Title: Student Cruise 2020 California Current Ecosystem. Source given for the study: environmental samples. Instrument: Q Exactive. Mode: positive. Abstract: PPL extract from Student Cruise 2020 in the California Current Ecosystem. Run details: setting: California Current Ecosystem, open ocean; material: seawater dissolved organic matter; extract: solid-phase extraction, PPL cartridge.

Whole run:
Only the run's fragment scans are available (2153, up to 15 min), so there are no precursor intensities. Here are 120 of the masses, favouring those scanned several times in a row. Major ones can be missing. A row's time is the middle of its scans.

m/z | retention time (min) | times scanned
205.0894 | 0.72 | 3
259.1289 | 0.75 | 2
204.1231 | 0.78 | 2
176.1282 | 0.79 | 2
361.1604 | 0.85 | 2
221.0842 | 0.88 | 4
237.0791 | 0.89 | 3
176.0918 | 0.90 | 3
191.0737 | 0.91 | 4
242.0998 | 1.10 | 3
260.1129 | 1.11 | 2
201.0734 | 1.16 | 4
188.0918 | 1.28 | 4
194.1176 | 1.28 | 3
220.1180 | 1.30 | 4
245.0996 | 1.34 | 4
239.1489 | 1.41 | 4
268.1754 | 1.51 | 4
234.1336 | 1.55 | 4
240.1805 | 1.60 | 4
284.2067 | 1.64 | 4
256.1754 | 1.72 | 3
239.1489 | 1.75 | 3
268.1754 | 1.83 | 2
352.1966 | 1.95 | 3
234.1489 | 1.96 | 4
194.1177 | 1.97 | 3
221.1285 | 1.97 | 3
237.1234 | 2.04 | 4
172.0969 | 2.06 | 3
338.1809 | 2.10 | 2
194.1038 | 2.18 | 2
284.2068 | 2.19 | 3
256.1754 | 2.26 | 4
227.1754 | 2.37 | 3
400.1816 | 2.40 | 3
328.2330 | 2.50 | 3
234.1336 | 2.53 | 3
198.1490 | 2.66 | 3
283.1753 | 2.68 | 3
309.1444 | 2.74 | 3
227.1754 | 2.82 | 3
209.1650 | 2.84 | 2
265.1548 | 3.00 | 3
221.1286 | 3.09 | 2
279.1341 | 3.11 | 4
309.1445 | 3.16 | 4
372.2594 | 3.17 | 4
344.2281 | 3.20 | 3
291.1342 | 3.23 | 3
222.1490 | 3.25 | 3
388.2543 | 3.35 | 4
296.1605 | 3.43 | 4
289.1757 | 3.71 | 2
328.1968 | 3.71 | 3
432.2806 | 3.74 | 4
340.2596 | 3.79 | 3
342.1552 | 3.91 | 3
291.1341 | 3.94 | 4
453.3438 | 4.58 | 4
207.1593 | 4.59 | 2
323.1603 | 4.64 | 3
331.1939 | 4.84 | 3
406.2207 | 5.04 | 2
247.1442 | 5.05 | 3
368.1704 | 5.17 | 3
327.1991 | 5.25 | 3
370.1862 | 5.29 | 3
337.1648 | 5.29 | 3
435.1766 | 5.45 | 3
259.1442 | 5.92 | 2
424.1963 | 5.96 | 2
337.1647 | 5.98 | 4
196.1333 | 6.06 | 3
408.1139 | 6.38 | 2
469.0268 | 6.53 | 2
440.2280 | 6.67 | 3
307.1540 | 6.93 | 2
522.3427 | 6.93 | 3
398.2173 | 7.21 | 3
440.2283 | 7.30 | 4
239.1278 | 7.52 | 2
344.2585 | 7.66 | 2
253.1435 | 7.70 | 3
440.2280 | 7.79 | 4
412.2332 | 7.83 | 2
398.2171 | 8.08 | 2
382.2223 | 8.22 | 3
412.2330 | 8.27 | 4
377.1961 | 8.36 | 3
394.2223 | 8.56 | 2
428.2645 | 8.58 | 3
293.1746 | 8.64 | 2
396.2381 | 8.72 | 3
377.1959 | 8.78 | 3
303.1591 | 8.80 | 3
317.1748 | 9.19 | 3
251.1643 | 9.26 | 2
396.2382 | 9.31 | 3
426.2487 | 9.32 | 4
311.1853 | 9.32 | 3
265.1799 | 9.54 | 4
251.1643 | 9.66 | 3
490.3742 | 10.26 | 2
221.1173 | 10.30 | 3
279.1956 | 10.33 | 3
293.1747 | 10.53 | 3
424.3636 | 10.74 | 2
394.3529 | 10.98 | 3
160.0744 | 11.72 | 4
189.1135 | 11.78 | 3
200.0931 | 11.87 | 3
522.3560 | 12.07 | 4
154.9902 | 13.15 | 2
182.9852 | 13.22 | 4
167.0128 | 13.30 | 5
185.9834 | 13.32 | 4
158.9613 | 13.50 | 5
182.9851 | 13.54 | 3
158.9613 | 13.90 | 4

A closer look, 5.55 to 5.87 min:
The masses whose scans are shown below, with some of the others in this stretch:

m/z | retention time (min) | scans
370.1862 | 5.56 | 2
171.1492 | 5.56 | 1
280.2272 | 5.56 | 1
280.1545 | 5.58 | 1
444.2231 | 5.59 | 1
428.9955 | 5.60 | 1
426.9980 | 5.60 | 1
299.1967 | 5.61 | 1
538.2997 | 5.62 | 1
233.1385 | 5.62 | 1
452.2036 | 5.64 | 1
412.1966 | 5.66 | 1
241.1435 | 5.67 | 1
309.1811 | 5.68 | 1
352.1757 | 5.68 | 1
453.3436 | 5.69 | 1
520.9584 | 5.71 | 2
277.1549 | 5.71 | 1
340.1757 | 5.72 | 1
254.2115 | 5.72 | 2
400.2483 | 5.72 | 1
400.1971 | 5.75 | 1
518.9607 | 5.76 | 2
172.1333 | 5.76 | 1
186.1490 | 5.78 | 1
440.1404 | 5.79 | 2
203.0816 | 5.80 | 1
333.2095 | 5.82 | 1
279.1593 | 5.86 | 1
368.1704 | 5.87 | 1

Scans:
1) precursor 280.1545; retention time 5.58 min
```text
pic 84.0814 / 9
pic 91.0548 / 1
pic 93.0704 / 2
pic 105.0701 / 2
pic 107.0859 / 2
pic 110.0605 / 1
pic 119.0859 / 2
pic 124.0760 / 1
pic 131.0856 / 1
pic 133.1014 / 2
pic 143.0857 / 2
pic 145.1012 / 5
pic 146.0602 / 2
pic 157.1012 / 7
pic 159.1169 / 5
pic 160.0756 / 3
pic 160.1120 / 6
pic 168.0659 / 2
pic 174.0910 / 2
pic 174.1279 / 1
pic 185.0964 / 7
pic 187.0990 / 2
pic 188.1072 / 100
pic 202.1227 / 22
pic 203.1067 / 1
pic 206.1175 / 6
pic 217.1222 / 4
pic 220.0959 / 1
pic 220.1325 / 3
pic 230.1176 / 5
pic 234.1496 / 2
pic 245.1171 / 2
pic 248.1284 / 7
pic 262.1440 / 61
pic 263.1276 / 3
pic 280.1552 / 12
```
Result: Ion formula C15H22NO4+; adduct and structure open. (p = 1.00).
Fragment ions: 280.1552 = C15H22NO4+ precursor; 262.1440 = C15H20NO3+ (H2O lost); 248.1284 = C14H18NO3+ (CH4O lost); 230.1176 = C14H16NO2+; 206.1175 = C12H16NO2+ (C3H6O2 lost); 202.1227 = C13H16NO+ (C2H6O3 lost); 188.1072 = C12H14NO+ (C3H8O3 lost); 185.0964 = C13H13O+; 160.1120 = C11H14N+; 159.1169 = C12H15+; 157.1012 = C12H13+; 84.0814 = C5H10N+

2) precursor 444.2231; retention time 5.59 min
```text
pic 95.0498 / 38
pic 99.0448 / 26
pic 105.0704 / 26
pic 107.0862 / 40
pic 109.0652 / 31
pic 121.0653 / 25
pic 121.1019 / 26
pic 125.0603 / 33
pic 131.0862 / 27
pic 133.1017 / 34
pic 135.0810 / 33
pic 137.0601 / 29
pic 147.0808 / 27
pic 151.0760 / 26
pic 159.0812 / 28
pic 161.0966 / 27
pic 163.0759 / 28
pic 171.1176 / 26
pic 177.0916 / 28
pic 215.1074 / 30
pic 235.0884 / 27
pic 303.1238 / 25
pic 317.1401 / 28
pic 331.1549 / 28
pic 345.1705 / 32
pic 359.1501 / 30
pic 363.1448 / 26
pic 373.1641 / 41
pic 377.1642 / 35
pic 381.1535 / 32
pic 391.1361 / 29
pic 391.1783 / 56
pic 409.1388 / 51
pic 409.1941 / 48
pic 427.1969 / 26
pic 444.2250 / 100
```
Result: C21H34NO9+; most likely C21H30O9 as [M+NH4]+. No structure assigned. A better scan would help confirm this. (p = 0.82).
Fragment ions: 444.2250 = C21H34NO9+ precursor; 427.1969 = C21H31O9+ (NH3 lost); 363.1448 = C19H23O7+; 359.1501 = C20H23O6+; 345.1705 = C20H25O5+; 331.1549 = C19H23O5+; 317.1401 = C18H21O5+; 215.1074 = C14H15O2+; 177.0916 = C11H13O2+; 171.1176 = C13H15+; 163.0759 = C10H11O2+; 161.0966 = C11H13O+; 159.0812 = C11H11O+; 151.0760 = C9H11O2+; 147.0808 = C10H11O+; 137.0601 = C8H9O2+; 135.0810 = C9H11O+; 131.0862 = C10H11+; 125.0603 = C7H9O2+; 121.0653 = C8H9O+; 109.0652 = C7H9O+; 107.0862 = C8H11+; 105.0704 = C8H9+; 99.0448 = C5H7O2+; 95.0498 = C6H7O+

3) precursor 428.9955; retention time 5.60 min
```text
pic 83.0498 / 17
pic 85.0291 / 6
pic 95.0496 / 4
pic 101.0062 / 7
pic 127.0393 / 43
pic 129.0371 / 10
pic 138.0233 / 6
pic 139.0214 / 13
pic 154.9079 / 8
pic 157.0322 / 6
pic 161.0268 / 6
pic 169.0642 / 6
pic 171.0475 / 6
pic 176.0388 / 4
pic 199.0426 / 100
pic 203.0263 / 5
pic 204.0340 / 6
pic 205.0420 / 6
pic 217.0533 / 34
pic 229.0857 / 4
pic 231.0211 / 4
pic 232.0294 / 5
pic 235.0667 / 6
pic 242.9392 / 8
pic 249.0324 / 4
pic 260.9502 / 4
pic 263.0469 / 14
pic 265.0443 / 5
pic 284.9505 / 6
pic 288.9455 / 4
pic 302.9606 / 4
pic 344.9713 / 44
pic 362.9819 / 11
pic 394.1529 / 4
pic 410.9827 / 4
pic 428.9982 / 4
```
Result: By mass alone: 127.0393 C6H7O3+, 85.0291 C4H5O2+, 83.0498 C5H7O+. No confident formula. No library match.

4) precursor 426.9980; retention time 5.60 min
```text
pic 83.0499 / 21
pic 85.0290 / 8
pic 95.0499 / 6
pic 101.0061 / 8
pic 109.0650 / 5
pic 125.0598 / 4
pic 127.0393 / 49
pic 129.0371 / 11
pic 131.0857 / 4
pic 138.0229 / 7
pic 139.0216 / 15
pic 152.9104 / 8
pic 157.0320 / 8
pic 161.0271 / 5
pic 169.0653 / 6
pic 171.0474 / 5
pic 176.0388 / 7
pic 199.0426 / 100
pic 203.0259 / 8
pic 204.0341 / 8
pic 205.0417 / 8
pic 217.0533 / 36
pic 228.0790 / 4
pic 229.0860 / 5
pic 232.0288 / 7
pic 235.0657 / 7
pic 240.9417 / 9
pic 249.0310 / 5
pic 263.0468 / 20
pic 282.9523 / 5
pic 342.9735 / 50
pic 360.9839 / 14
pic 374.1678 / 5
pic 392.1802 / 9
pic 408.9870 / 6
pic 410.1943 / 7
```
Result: By mass alone: 127.0393 C6H7O3+, 95.0499 C6H7O+, 85.0290 C4H5O2+, 83.0499 C5H7O+. No confident formula. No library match.

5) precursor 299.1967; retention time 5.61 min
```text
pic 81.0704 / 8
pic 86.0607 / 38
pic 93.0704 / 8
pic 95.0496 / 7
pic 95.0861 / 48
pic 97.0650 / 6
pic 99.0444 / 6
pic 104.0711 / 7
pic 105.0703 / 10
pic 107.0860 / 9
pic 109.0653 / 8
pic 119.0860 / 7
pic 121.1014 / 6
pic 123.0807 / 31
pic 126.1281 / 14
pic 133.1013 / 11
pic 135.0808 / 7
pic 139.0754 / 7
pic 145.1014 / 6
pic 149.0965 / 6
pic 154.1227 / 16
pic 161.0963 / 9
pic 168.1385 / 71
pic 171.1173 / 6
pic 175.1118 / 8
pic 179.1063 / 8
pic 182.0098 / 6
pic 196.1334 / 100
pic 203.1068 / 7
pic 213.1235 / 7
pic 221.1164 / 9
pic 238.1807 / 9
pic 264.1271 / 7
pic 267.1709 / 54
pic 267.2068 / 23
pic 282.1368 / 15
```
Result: Losses from the precursor: CH4O to 267.1709. By mass alone: 168.1385 C10H18NO+, 161.0963 C11H13O+, 149.0965 C10H13O+, 135.0808 C9H11O+, 126.1281 C8H16N+, 123.0807 C8H11O+, 119.0860 C9H11+, 109.0653 C7H9O+, 107.0860 C8H11+, 105.0703 C8H9+, 104.0711 C4H10NO2+, 99.0444 C5H7O2+, 97.0650 C6H9O+, 95.0861 C7H11+, 95.0496 C6H7O+, 93.0704 C7H9+, 86.0607 C4H8NO+, 81.0704 C6H9+. Formula candidates: C15H27N2O4+, score 0.50. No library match.

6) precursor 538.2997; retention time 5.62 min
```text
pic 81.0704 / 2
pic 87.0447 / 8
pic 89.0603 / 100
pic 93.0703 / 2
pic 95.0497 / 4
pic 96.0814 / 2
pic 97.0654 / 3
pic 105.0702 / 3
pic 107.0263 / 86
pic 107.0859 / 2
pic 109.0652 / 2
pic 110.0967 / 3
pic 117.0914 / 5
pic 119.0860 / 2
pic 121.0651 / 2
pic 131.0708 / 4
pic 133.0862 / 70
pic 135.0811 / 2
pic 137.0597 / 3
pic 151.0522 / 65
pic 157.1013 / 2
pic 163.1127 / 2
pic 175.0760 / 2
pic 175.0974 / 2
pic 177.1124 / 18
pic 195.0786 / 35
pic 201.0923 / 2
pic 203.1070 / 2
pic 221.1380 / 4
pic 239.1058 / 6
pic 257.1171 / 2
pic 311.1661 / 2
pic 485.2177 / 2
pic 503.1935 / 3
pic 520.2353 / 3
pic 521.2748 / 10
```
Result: C22H49ClNO11+; most likely C22H45ClO11 as [M+NH4]+. No structure assigned. (p = 0.95). Class: Organooxygen compounds.
Candidates for C22H45ClO11 [M+NH4]+, with the chance of each: OCCOCCOCCOCCOCCOCCOCCOCCOCCOCCOCCCl 0.46; not listed 0.54
Fragment ions: 521.2748 = C22H46ClO11+ (NH3 lost); 239.1058 = C10H20ClO4+; 195.0786 = C8H16ClO3+; 177.1124 = C8H17O4+; 151.0522 = C6H12ClO2+; 117.0914 = C6H13O2+; 107.0263 = C4H8ClO+; 89.0603 = C4H9O2+; 87.0447 = C4H7O2+

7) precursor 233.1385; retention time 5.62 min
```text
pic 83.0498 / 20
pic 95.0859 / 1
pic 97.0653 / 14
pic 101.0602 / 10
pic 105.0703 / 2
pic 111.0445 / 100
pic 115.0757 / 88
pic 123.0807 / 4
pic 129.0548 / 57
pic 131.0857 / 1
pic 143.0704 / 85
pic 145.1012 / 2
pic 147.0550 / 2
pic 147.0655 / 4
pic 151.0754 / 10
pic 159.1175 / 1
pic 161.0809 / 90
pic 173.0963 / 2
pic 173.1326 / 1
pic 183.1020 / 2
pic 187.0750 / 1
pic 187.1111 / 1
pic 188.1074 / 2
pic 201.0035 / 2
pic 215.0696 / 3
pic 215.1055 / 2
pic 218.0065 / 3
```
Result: C11H21O5+; most likely C11H20O5 as [M+H]+. No structure assigned. (p = 1.00).
Candidates for C11H20O5 [M+H]+, with the chance of each: 6-O-(4-hydroxybutyl) 1-O-methyl hexanedioate, COC(=O)CCCCC(=O)OCCCCO 0.26; 7-(4-hydroxybutoxy)-7-oxoheptanoic acid, O=C(O)CCCCCC(=O)OCCCCO 0.16; neopentyl glycol adipate, CC(C)(CO)COC(=O)CCCCC(=O)O 0.03; not listed 0.55
Fragment ions: 161.0809 = C7H13O4+ (C4H8O lost); 151.0754 = C9H11O2+; 143.0704 = C7H11O3+ (C4H10O2 lost); 129.0548 = C6H9O3+; 123.0807 = C8H11O+; 115.0757 = C6H11O2+; 111.0445 = C6H7O2+; 101.0602 = C5H9O2+; 97.0653 = C6H9O+; 83.0498 = C5H7O+

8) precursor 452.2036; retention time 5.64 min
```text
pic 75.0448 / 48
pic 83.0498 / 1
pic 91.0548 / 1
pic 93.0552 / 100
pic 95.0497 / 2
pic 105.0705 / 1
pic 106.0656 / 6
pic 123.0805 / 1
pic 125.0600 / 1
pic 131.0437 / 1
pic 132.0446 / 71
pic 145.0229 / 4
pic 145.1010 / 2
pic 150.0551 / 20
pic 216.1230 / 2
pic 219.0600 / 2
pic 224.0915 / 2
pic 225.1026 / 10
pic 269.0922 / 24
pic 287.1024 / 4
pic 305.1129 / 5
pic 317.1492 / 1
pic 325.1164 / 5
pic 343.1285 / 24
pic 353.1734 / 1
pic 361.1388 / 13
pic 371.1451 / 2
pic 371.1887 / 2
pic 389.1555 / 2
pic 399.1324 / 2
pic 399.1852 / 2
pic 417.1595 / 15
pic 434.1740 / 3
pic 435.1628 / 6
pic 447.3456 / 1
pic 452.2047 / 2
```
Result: C21H30N3O8+; most likely C21H26N2O8 as [M+NH4]+. No structure assigned. (p = 0.92). Class: Benzene and substituted derivatives.
Candidates for C21H26N2O8 [M+NH4]+, with the chance of each: O=C(Nc1ccc(Cc2ccc(NC(=O)OCC(O)CO)cc2)cc1)OCC(O)CO (in silico) 0.21; O=C(Nc1ccc(Cc2ccc(NC(=O)OC(CO)CO)cc2)cc1)OC(CO)CO 0.06; not listed 0.73
Fragment ions: 452.2047 = C21H30N3O8+ precursor; 225.1026 = C14H13N2O+; 150.0551 = C8H8NO2+; 132.0446 = C8H6NO+; 106.0656 = C7H8N+; 93.0552 = C3H9O3+; 75.0448 = C3H7O2+

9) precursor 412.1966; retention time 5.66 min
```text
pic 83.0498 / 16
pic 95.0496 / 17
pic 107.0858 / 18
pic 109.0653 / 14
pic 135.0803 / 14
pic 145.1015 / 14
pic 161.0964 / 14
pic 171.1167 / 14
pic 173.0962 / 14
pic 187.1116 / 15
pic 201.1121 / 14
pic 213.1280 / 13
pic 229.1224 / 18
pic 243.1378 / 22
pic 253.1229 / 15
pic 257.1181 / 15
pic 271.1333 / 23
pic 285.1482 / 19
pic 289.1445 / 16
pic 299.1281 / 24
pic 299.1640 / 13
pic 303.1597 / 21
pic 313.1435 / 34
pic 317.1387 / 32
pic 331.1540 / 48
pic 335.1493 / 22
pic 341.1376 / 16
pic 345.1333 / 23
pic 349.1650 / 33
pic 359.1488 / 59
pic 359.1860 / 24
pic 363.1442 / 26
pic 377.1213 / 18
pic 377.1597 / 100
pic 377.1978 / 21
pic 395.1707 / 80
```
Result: C20H30NO8+; most likely C20H26O8 as [M+NH4]+. No structure assigned. (p = 0.95).
Fragment ions: 395.1707 = C20H27O8+ (NH3 lost); 363.1442 = C19H23O7+; 349.1650 = C19H25O6+ (CH5NO2 lost); 335.1493 = C18H23O6+ (C2H7NO2 lost); 317.1387 = C18H21O5+; 303.1597 = C18H23O4+; 299.1281 = C18H19O4+; 289.1445 = C17H21O4+; 271.1333 = C17H19O3+; 253.1229 = C17H17O2+; 229.1224 = C15H17O2+; 213.1280 = C15H17O+; 201.1121 = C10H17O4+; 187.1116 = C13H15O+; 173.0962 = C12H13O+; 171.1167 = C13H15+; 161.0964 = C11H13O+; 135.0803 = C9H11O+; 109.0653 = C7H9O+; 107.0858 = C8H11+; 95.0496 = C6H7O+; 83.0498 = C5H7O+

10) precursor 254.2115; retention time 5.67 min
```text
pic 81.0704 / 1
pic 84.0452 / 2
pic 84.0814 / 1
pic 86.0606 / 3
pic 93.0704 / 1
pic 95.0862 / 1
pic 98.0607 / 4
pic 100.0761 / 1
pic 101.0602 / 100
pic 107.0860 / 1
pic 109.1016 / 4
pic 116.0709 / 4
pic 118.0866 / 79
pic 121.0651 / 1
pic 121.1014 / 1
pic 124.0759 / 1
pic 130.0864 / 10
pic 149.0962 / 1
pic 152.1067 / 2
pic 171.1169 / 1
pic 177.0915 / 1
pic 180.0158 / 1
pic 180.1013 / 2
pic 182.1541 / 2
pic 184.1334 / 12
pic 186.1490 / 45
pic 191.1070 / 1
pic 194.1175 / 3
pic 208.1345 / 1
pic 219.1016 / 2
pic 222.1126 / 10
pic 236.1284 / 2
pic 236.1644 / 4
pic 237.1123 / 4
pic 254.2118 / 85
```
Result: Ion formula C15H28NO2+; adduct and structure open. (p = 1.00).
Fragment ions: 254.2118 = C15H28NO2+ precursor; 186.1490 = C10H20NO2+ (C5H8 lost); 184.1334 = C10H18NO2+ (C5H10 lost); 130.0864 = C6H12NO2+; 118.0866 = C5H12NO2+; 116.0709 = C5H10NO2+; 109.1016 = C8H13+; 101.0602 = C5H9O2+

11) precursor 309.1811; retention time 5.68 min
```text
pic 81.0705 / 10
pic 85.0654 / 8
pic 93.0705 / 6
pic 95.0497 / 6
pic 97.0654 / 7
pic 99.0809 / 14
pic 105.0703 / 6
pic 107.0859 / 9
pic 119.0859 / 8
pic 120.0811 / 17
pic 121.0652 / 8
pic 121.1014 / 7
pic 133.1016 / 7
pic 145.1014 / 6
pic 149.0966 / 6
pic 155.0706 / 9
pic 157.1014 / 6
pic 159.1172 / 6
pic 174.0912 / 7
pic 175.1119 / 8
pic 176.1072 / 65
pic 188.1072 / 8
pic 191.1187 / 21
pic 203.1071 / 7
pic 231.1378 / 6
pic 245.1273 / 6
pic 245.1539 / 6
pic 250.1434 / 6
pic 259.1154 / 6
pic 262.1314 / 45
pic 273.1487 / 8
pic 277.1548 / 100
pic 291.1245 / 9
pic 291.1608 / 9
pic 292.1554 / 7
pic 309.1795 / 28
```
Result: Losses from the precursor: CH4O to 277.1548. Formula candidates: C16H25N2O4+, score 0.83. The first would be C16H24N2O4 as [M+H]+. Assuming C16H25N2O4+: peaks explained: 292.1554 C16H22NO4+, 277.1548 C15H21N2O3+, 203.1071 C13H15O2+, 191.1187 C11H15N2O+, 188.1072 C12H14NO+, 176.1072 C11H14NO+, 175.1119 C12H15O+, 174.0912 C11H12NO+, 159.1172 C12H15+, 157.1014 C12H13+, 155.0706 C8H11O3+, 149.0966 C10H13O+, 121.0652 C8H9O+, 120.0811 C8H10N+, 119.0859 C9H11+, 107.0859 C8H11+, 105.0703 C8H9+, 99.0809 C6H11O+, 97.0654 C6H9O+, 95.0497 C6H7O+, 93.0705 C7H9+, 85.0654 C5H9O+, 81.0705 C6H9+. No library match.

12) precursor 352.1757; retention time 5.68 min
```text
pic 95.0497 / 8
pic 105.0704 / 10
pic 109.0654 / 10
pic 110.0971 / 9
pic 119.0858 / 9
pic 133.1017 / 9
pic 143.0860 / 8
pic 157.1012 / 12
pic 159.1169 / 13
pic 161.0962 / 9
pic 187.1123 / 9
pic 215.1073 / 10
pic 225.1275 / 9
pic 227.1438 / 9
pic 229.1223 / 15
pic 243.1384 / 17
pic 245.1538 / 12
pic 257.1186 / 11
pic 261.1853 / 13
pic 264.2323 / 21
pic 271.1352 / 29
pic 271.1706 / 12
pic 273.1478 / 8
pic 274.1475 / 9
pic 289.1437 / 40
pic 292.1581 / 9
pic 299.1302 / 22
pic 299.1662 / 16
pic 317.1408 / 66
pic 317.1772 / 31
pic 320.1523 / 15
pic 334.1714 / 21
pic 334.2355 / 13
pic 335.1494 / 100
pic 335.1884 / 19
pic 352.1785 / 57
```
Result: C18H26NO6+; most likely C18H22O6 as [M+NH4]+. No structure assigned.

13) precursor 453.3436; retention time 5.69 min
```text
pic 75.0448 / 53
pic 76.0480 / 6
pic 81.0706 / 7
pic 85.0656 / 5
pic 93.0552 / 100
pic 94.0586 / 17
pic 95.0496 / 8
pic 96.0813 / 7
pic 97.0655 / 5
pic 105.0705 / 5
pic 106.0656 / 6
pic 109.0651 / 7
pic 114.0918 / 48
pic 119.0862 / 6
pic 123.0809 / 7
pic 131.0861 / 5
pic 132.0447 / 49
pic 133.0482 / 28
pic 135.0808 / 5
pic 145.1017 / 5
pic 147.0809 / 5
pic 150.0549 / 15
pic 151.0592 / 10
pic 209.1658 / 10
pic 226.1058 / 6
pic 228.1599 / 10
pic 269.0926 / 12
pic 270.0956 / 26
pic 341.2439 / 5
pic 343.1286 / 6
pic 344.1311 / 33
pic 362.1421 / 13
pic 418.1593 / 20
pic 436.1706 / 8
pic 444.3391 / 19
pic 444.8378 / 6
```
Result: [M+H]+ of C24H44N4O4; best candidate, uncertain: O=C1CCCCCNC(=O)CCCCCNC(=O)CCCCCNC(=O)CCCCCN1. A better scan would help confirm this. (p = 0.50).
Candidates for C24H44N4O4 [M+H]+, with the chance of each: O=C1CCCCCNC(=O)CCCCCNC(=O)CCCCCNC(=O)CCCCCN1 0.50; not listed 0.50
Fragment ions: 341.2439 = C18H33N2O4+; 228.1599 = C12H22NO3+; 209.1658 = C12H21N2O+; 150.0549 = C8H8NO2+; 147.0809 = C10H11O+; 135.0808 = C9H11O+; 132.0447 = C8H6NO+; 131.0861 = C10H11+; 123.0809 = C8H11O+; 119.0862 = C9H11+; 114.0918 = C6H12NO+; 109.0651 = C7H9O+; 106.0656 = C7H8N+; 105.0705 = C8H9+; 97.0655 = C6H9O+; 96.0813 = C6H10N+; 95.0496 = C6H7O+; 93.0552 = C3H9O3+; 85.0656 = C5H9O+; 81.0706 = C6H9+; 75.0448 = C3H7O2+

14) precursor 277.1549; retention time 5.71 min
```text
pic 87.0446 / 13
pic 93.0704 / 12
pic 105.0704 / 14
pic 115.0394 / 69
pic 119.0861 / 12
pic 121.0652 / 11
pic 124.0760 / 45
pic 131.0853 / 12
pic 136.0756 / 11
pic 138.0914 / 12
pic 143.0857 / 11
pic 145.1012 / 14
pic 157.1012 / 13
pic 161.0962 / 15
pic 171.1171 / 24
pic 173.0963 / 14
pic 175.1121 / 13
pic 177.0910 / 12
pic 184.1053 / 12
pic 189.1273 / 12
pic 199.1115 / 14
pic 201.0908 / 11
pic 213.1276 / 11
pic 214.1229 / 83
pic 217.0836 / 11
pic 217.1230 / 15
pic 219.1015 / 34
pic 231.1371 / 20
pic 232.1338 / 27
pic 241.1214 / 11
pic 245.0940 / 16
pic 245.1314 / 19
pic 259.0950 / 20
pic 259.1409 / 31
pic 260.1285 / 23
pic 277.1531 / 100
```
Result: Losses from the precursor: NH3 to 260.1285, CH3NO to 232.1338. Formula candidates: C15H21N2O3+, score 0.94. The first would be C15H20N2O3 as [M+H]+. Assuming C15H21N2O3+: peaks explained: 260.1285 C15H18NO3+, 232.1338 C14H18NO2+, 219.1015 C13H15O3+, 217.1230 C14H17O2+, 214.1229 C14H16NO+, 201.0908 C13H13O2+, 199.1115 C14H15O+, 189.1273 C13H17O+, 177.0910 C11H13O2+, 175.1121 C12H15O+, 173.0963 C12H13O+, 171.1171 C13H15+, 161.0962 C11H13O+, 157.1012 C12H13+, 143.0857 C11H11+, 138.0914 C8H12NO+, 136.0756 C8H10NO+, 131.0853 C10H11+, 124.0760 C7H10NO+, 121.0652 C8H9O+, 119.0861 C9H11+, 115.0394 C5H7O3+, 105.0704 C8H9+, 93.0704 C7H9+, 87.0446 C4H7O2+. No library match.

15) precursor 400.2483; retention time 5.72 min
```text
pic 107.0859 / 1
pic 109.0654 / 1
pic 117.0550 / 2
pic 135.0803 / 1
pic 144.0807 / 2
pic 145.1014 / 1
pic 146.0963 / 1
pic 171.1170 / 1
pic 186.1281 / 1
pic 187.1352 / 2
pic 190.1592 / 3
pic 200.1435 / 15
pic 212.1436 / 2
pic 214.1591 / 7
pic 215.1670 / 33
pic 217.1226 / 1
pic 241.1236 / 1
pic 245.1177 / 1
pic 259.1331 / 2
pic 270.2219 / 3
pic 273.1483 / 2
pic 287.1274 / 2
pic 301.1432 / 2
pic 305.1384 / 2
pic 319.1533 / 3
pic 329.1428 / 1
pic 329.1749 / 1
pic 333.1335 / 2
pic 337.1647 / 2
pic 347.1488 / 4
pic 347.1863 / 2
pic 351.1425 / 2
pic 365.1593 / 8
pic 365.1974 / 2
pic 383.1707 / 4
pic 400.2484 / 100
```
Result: Best ion formula, uncertain: C24H34NO4+. (p = 0.90).
Fragment ions: 400.2484 = C24H34NO4+ precursor; 270.2219 = C19H28N+; 259.1331 = C16H19O3+; 245.1177 = C15H17O3+; 217.1226 = C14H17O2+; 215.1670 = C15H21N+•; 214.1591 = C15H20N+; 212.1436 = C15H18N+; 200.1435 = C14H18N+; 190.1592 = C13H20N+; 144.0807 = C10H10N+; 117.0550 = C5H9O3+; 109.0654 = C7H9O+

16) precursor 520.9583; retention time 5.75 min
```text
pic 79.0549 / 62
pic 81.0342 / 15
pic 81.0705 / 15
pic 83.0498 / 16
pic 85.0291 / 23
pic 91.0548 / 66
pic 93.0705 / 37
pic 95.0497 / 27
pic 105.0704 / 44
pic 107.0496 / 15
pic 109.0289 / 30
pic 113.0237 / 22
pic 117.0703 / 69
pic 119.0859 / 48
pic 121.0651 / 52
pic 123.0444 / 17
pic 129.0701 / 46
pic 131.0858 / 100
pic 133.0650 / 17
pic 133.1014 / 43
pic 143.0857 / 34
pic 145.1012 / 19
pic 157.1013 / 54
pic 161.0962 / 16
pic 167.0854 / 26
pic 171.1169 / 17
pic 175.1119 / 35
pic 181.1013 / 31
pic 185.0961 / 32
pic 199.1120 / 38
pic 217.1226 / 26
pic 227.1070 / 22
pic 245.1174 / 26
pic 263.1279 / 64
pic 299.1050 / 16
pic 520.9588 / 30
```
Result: By mass alone: 161.0962 C11H13O+, 157.1013 C12H13+, 143.0857 C11H11+, 133.0650 C9H9O+, 131.0858 C10H11+, 129.0701 C10H9+, 123.0444 C7H7O2+, 121.0651 C8H9O+, 119.0859 C9H11+, 117.0703 C9H9+, 113.0237 C5H5O3+, 109.0289 C6H5O2+, 107.0496 C7H7O+, 105.0704 C8H9+, 95.0497 C6H7O+, 93.0705 C7H9+, 91.0548 C7H7+, 85.0291 C4H5O2+, 83.0498 C5H7O+, 81.0705 C6H9+, 81.0342 C5H5O+, 79.0549 C6H7+. Commonly read as 91.0548 (benzyl or tropylium), though other structures fit. No confident formula. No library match.

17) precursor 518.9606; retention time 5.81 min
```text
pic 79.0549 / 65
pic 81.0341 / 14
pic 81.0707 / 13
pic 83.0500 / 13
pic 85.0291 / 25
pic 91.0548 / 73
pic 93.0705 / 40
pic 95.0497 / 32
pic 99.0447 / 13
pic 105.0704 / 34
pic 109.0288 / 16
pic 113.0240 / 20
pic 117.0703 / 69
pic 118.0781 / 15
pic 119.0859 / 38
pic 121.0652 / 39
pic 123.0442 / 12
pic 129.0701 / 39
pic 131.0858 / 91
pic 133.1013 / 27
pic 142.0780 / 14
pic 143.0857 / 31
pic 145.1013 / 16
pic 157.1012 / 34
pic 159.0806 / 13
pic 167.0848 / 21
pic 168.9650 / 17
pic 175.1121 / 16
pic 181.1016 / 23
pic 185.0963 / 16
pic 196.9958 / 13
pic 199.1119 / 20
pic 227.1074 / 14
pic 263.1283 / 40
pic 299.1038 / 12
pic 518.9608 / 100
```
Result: By mass alone: 159.0806 C11H11O+, 143.0857 C11H11+, 131.0858 C10H11+, 129.0701 C10H9+, 123.0442 C7H7O2+, 121.0652 C8H9O+, 119.0859 C9H11+, 117.0703 C9H9+, 113.0240 C5H5O3+, 109.0288 C6H5O2+, 105.0704 C8H9+, 99.0447 C5H7O2+, 95.0497 C6H7O+, 93.0705 C7H9+, 91.0548 C7H7+, 85.0291 C4H5O2+, 81.0341 C5H5O+, 79.0549 C6H7+. Commonly read as 91.0548 (benzyl or tropylium), though other structures fit. No confident formula. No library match.

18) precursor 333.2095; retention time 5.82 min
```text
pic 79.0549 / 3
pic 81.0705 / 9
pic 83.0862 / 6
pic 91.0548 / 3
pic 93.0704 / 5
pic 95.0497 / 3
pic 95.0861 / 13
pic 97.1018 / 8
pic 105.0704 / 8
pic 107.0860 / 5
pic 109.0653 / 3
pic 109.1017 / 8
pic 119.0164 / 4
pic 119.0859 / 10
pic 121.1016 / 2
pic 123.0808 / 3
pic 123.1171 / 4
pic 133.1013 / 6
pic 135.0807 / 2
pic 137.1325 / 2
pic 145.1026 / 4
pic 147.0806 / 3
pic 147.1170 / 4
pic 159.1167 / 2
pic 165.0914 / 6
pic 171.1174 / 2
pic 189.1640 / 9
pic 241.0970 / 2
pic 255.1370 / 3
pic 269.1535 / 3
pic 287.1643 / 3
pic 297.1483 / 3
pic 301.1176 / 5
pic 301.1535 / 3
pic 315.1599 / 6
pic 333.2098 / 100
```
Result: Formula candidates: C17H33O4S+, score 0.84. The first would be C17H32O4S as [M+H]+. Assuming C17H33O4S+: peaks explained: 189.1640 C14H21+, 171.1174 C13H15+, 165.0914 C10H13O2+, 159.1167 C12H15+, 147.1170 C11H15+, 147.0806 C10H11O+, 137.1325 C10H17+, 135.0807 C9H11O+, 123.1171 C9H15+, 123.0808 C8H11O+, 119.0859 C9H11+, 119.0164 C4H7O2S+, 109.1017 C8H13+, 109.0653 C7H9O+, 107.0860 C8H11+, 105.0704 C8H9+, 97.1018 C7H13+, 95.0861 C7H11+, 95.0497 C6H7O+, 93.0704 C7H9+, 91.0548 C7H7+, 83.0862 C6H11+, 81.0705 C6H9+, 79.0549 C6H7+. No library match.

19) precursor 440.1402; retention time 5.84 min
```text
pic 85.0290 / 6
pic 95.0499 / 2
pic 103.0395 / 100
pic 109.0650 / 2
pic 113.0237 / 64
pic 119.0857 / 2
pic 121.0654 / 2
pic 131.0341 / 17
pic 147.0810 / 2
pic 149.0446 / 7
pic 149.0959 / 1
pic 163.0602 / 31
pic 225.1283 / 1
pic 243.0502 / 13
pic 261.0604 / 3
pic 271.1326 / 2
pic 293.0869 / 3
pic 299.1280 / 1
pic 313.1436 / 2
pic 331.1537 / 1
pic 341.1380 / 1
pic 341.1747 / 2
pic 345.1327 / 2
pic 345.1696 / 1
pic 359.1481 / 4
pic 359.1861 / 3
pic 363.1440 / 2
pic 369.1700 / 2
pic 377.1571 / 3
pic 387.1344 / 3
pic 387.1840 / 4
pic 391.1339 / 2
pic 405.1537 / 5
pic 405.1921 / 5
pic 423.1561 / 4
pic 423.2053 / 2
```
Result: C16H26NO13+; most likely C16H22O13 as [M+NH4]+. No structure assigned. (p = 0.90).
Fragment ions: 243.0502 = C10H11O7+; 163.0602 = C6H11O5+; 149.0446 = C5H9O5+; 131.0341 = C5H7O4+; 113.0237 = C5H5O3+; 103.0395 = C4H7O3+; 85.0290 = C4H5O2+

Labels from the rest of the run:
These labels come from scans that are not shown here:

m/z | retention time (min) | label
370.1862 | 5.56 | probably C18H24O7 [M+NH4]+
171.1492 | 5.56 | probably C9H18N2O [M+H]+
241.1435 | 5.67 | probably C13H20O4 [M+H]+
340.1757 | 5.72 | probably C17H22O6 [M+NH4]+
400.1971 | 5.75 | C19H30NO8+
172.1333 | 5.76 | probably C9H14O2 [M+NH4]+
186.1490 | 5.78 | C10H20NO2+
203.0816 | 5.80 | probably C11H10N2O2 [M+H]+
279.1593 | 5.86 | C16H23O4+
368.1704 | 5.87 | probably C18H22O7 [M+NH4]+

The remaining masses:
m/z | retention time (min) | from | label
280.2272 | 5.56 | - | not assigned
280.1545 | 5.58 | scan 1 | C15H22NO4+
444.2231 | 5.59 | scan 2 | probably C21H30O9 [M+NH4]+
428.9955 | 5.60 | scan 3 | not assigned
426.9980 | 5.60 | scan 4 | not assigned
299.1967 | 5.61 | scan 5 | not assigned
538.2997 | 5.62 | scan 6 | probably C22H45ClO11 [M+NH4]+
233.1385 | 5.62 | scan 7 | probably C11H20O5 [M+H]+
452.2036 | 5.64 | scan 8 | probably C21H26N2O8 [M+NH4]+
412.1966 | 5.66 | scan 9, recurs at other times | probably C20H26O8 [M+NH4]+ (perhaps background, or a peak's tail)
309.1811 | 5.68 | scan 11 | not assigned
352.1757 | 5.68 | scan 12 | probably C18H22O6 [M+NH4]+
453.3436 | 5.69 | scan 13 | tentatively O=C1CCCCCNC(=O)CCCCCNC(=O)CCCCCNC(=O)CCCCCN1, C24H44N4O4 [M+H]+, usually a lab contaminant
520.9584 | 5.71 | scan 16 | not assigned
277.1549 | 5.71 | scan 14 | not assigned
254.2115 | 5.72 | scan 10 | C15H28NO2+
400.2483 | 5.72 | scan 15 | tentatively C24H34NO4+
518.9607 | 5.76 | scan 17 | not assigned
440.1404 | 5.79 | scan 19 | probably C16H22O13 [M+NH4]+
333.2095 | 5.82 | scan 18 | not assigned